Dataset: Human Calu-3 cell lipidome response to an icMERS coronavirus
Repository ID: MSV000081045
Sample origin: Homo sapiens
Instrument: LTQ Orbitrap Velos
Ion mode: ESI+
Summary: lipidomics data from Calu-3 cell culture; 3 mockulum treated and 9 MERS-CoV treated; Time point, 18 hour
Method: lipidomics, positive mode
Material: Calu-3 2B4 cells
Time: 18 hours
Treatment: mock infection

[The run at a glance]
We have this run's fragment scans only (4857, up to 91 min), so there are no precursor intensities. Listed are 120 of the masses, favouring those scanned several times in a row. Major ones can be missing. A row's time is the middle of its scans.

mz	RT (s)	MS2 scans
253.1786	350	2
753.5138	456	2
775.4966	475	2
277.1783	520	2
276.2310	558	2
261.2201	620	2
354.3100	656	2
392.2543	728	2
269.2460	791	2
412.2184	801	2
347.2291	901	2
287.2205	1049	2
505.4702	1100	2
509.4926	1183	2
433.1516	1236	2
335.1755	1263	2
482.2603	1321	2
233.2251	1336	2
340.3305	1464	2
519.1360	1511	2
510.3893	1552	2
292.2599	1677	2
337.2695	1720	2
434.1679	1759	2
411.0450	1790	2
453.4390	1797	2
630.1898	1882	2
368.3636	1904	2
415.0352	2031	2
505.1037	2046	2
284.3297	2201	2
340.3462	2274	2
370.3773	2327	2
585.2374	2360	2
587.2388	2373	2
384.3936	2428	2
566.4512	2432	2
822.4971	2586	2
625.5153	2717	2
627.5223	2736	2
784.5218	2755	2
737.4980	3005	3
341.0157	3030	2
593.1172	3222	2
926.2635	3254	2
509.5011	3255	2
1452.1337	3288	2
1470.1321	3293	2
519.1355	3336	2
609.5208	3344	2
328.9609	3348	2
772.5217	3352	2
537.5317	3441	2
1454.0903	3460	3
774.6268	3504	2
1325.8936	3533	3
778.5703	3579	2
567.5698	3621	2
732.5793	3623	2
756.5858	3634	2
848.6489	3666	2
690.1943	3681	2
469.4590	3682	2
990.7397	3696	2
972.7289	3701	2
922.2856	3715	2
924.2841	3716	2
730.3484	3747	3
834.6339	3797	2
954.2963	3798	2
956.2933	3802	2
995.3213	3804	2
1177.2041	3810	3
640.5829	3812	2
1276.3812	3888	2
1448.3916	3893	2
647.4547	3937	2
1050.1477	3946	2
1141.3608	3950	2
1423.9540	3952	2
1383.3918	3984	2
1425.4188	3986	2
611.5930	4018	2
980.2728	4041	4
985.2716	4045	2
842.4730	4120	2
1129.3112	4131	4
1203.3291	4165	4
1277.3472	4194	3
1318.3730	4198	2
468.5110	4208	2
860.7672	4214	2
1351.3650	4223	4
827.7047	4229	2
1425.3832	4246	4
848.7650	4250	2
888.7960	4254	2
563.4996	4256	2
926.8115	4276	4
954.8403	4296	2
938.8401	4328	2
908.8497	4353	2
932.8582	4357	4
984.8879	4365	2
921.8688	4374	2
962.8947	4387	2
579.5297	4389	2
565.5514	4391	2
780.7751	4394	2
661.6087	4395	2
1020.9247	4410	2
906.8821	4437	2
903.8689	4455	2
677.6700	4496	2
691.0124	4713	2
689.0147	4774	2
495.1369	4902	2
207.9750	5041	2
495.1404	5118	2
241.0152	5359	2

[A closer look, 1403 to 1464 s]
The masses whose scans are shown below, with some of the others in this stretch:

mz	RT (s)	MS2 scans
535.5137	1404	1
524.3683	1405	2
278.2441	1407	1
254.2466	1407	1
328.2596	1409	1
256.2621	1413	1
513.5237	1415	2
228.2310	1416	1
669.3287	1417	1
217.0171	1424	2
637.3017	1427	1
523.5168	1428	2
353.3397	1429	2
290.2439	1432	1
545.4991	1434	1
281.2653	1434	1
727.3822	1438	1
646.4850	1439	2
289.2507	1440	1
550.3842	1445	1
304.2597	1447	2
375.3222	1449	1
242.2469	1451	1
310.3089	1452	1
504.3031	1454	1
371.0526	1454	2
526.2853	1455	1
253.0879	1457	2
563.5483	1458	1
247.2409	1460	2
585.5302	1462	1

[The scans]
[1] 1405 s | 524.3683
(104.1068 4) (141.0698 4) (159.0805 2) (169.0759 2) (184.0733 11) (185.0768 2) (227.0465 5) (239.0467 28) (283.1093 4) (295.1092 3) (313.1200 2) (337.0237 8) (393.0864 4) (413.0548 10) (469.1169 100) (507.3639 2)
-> Composition C26H55NO7P+; not identified further. Much of the strong signal is not assigned to this ion.

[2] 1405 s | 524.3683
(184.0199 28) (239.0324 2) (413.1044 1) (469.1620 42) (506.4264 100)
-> Tentative composition C26H55NO7P+. A better scan would help confirm this. Much of the strong signal is not assigned to this ion.

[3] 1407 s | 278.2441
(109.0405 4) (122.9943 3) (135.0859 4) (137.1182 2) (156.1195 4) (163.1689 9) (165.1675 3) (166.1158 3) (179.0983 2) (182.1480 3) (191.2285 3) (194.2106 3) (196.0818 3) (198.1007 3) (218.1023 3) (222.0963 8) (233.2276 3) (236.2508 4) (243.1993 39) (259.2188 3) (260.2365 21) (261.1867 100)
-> Tentative composition C16H33NNaO+. Another ion of the same compound would help confirm this. Much of the strong signal is not assigned to this ion.

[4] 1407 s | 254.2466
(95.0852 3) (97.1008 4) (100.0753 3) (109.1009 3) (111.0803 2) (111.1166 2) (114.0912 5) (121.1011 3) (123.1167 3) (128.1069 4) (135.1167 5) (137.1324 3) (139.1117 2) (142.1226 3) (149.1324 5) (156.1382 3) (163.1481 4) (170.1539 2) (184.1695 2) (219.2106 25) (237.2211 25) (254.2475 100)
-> A weak lead: FA 16:1 amide, C16H31NO, [M+H]+.
Peak assignments: 95.0852 C7H11+; 97.1008 C7H13+; 100.0753 C5H10NO+; 109.1009 C8H13+; 111.0803 C7H11O+; 111.1166 C8H15+; 114.0912 C6H12NO+; 121.1011 C9H13+; 123.1167 C9H15+; 128.1069 C7H14NO+; 135.1167 C10H15+; 137.1324 C10H17+; 139.1117 C9H15O+; 142.1226 C8H16NO+; 156.1382 C9H18NO+ loss of C7H14; 170.1539 C10H20NO+ loss of C6H12; 184.1695 C11H22NO+ loss of C5H10; 219.2106 C16H27+ loss of H2O + NH3; 237.2211 C16H29O+ loss of NH3; 254.2475 C16H32NO+ precursor

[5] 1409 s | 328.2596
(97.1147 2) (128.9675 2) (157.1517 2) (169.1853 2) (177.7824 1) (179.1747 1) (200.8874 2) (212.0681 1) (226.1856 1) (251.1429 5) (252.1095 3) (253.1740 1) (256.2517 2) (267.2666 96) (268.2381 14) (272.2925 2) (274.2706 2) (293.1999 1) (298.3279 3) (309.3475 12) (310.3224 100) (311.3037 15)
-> Tentative composition C20H35NNaO+. Another ion of the same compound would help confirm this.

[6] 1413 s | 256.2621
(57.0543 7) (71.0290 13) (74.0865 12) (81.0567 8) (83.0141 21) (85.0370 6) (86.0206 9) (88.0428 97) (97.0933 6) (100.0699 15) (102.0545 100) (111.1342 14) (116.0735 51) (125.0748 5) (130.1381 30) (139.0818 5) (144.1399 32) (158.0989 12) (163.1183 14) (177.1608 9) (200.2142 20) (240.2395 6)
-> Tentative composition C16H34NO+. A better scan would help confirm this. Much of the strong signal is not assigned to this ion.

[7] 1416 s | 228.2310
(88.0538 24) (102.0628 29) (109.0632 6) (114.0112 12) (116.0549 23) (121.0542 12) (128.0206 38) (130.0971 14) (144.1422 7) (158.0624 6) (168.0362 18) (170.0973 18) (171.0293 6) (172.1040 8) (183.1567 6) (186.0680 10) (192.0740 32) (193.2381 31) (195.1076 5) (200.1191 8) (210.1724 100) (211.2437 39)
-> Tentative composition C14H30NO+. Much of the strong signal is not assigned to this ion.

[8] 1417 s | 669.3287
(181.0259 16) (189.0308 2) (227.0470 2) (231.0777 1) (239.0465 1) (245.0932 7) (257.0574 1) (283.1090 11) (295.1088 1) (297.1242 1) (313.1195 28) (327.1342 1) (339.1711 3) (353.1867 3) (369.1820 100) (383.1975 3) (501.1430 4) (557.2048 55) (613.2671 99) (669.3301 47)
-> Losses from the precursor: C4H8 to 613.2671. Ranked ion formulas (unconfirmed): C41H46N2NaO5+ 0.15.

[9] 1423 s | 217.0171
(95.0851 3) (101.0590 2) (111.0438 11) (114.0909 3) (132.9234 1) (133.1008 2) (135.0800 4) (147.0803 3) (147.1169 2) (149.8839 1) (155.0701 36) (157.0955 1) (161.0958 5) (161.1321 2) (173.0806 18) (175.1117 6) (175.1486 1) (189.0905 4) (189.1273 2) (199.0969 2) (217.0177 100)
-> By mass alone: 111.0438 C6H7O2+.

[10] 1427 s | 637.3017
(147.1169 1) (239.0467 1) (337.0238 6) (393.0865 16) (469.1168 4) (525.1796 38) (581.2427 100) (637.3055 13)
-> Losses from the precursor: C4H8 to 581.2427. Ranked ion formulas (unconfirmed): C27H50NaO15+ 0.57; C29H49O15+ 0.39. Top candidate: [M+Na]+ of C27H50O15. Under C27H50NaO15+: peaks explained: 581.2427 C23H42NaO15+, 525.1796 C19H34NaO15+, 469.1168 C15H26NaO15+, 393.0865 C11H21O15+.

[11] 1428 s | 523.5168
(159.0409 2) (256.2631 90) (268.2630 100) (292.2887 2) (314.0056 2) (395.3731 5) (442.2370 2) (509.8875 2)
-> Likely formula C33H66N2O2 ([M+H]+, ion C33H67N2O2+). Likely class: Fatty Acyls.
Peak assignments: 256.2631 C16H34NO+; 268.2630 C17H34NO+
Chance of each structure for C33H66N2O2 [M+H]+: N-[(hexadecanoylamino)methyl]hexadecanamide, CCCCCCCCCCCCCCCC(=O)NCNC(=O)CCCCCCCCCCCCCCC 0.39; other 0.61

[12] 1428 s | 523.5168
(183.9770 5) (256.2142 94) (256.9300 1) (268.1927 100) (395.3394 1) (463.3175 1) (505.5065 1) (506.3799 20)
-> Tentative composition C33H67N2O2+. A better scan would help confirm this.

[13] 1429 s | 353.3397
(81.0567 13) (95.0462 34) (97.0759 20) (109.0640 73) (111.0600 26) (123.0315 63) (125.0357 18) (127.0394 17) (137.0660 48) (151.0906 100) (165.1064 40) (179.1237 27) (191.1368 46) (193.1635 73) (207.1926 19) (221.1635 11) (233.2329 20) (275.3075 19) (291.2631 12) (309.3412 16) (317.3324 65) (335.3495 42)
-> Composition C23H45O2+; not identified further. A better scan would help confirm this. Much of the strong signal is not assigned to this ion.

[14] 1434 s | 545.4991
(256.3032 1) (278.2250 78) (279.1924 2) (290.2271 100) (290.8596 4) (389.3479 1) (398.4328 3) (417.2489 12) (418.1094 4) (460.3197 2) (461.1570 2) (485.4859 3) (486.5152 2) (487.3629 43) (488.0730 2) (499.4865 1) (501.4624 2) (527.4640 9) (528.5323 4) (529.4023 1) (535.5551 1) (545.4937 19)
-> Tentative composition C33H66N2NaO2+. Another ion of the same compound would help confirm this. Much of the strong signal is not assigned to this ion.

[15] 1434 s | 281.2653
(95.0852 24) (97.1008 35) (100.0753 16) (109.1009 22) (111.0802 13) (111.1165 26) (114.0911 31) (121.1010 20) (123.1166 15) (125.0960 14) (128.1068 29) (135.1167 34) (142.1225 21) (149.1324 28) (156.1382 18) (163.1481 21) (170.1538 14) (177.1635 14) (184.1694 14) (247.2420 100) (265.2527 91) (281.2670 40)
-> Unknown.

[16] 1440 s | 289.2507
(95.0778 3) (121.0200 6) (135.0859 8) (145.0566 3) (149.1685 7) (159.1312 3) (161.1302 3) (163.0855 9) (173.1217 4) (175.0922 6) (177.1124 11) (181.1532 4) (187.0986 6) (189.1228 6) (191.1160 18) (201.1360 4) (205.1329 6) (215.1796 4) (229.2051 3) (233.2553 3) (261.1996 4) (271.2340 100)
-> Composition C20H33O+; not identified further. A better scan would help confirm this. Much of the strong signal is not assigned to this ion.

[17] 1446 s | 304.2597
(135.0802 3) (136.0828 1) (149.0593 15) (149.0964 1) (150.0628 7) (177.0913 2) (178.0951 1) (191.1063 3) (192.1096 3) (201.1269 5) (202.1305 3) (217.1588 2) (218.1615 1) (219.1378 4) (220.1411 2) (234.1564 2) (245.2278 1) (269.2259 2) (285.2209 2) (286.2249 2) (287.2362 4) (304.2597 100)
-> Composition C18H35NNaO+; not identified further. Another ion of the same compound would help confirm this.

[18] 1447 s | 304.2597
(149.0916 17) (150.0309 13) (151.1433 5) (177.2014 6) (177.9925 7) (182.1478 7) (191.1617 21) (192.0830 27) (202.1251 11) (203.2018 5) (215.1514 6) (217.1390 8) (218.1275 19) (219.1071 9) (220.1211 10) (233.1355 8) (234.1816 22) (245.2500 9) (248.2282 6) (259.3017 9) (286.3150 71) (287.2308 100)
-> Composition C18H35NNaO+; not identified further. Another ion of the same compound would help confirm this. Much of the strong signal is not assigned to this ion.

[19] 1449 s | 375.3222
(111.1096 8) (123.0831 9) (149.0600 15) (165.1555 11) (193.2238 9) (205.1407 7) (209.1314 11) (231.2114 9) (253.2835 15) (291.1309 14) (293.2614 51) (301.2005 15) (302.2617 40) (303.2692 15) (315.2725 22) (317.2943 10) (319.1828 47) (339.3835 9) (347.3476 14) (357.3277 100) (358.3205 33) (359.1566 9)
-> Tentative composition C23H44NaO2+. Another ion of the same compound would help confirm this.

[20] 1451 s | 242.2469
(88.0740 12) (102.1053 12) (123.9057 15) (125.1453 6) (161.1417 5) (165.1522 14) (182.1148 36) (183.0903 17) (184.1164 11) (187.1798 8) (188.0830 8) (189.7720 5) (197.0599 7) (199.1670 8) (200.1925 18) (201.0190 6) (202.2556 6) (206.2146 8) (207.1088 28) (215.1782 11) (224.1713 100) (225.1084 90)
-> Tentative composition C15H32NO+. A better scan would help confirm this. Much of the strong signal is not assigned to this ion.

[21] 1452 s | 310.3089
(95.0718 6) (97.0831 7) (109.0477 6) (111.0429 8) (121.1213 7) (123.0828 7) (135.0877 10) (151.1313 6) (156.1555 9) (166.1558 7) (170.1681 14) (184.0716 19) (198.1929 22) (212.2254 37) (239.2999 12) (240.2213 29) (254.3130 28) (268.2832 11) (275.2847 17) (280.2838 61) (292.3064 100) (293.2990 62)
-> Tentative composition C20H40NO+. Much of the strong signal is not assigned to this ion.

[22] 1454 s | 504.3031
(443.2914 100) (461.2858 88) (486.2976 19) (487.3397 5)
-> Composition C23H48NNaO7P+; not identified further. A better scan would help confirm this.

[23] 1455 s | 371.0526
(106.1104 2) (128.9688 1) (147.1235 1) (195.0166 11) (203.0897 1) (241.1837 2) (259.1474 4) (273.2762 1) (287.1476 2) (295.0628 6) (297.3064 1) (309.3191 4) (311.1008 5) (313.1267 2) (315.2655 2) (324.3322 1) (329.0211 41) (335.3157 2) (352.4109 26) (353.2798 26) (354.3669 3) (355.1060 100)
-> Likely metal adduct ion. A better scan would help confirm this.

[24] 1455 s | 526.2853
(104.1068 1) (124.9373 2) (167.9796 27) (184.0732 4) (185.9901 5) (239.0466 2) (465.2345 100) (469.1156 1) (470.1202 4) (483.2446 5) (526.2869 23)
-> Ranked ion formulas (unconfirmed): C27H41N3NaO6+ 0.10.

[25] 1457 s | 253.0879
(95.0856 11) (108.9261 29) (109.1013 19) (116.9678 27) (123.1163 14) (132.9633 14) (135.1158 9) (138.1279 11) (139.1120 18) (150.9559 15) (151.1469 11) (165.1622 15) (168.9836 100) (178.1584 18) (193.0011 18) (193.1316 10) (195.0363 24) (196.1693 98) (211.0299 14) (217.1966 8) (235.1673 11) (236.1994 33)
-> By mass alone: 139.1120 C9H15O+, 123.1163 C9H15+, 109.1013 C8H13+, 95.0856 C7H11+.

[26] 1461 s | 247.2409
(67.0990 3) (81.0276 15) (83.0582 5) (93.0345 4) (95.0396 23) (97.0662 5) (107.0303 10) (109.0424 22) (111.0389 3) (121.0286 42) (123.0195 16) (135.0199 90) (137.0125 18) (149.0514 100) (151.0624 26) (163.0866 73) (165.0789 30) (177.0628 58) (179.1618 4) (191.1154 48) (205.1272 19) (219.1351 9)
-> Composition C18H31+; not identified further. A better scan would help confirm this. Much of the strong signal is not assigned to this ion.

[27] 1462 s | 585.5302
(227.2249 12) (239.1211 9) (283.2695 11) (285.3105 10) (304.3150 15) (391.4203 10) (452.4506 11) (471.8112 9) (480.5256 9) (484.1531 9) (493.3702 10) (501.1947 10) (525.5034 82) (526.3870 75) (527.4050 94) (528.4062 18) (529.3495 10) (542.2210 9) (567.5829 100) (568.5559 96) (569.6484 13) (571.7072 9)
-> Tentative composition C36H70N2NaO2+. Another ion of the same compound would help confirm this. Much of the strong signal is not assigned to this ion.

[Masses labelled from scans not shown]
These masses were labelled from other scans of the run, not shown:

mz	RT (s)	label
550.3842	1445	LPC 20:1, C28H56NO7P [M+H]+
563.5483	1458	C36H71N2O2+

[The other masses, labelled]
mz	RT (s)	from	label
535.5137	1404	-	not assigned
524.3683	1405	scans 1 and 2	probably C26H55NO7P+ (the spectrum may be mixed)
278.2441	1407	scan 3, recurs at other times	tentatively C16H33NNaO+ (the spectrum may be mixed) (perhaps background, or a peak's tail)
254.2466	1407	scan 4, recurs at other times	tentatively FA 16:1 amide, C16H31NO [M+H]+, usually a lab contaminant (perhaps background, or a peak's tail)
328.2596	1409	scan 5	tentatively C20H35NNaO+
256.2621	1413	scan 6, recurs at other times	tentatively C16H34NO+ (the spectrum may be mixed) (perhaps background, or a peak's tail)
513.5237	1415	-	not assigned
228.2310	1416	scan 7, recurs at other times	tentatively C14H30NO+ (the spectrum may be mixed) (perhaps background, or a peak's tail)
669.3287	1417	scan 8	not assigned
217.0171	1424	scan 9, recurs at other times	not assigned (perhaps background, or a peak's tail)
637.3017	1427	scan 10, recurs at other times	not assigned (perhaps background, or a peak's tail)
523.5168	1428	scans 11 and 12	probably C33H66N2O2 [M+H]+
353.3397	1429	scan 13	probably C23H45O2+ (the spectrum may be mixed)
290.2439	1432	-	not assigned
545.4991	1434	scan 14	tentatively C33H66N2NaO2+ (the spectrum may be mixed)
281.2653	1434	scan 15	not assigned
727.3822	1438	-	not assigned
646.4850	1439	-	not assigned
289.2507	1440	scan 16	probably C20H33O+ (the spectrum may be mixed)
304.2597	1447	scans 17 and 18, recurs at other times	probably C18H35NNaO+ (perhaps background, or a peak's tail)
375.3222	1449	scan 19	tentatively C23H44NaO2+
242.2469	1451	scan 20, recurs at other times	tentatively C15H32NO+ (the spectrum may be mixed) (perhaps background, or a peak's tail)
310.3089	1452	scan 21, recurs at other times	tentatively C20H40NO+ (the spectrum may be mixed) (perhaps background, or a peak's tail)
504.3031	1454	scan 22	probably C23H48NNaO7P+
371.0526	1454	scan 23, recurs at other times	probably a metal adduct ion (perhaps background, or a peak's tail)
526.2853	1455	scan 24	not assigned
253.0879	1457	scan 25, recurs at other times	not assigned (perhaps background, or a peak's tail)
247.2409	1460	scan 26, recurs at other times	probably C18H31+ (the spectrum may be mixed) (perhaps background, or a peak's tail)
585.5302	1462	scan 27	tentatively C36H70N2NaO2+ (the spectrum may be mixed)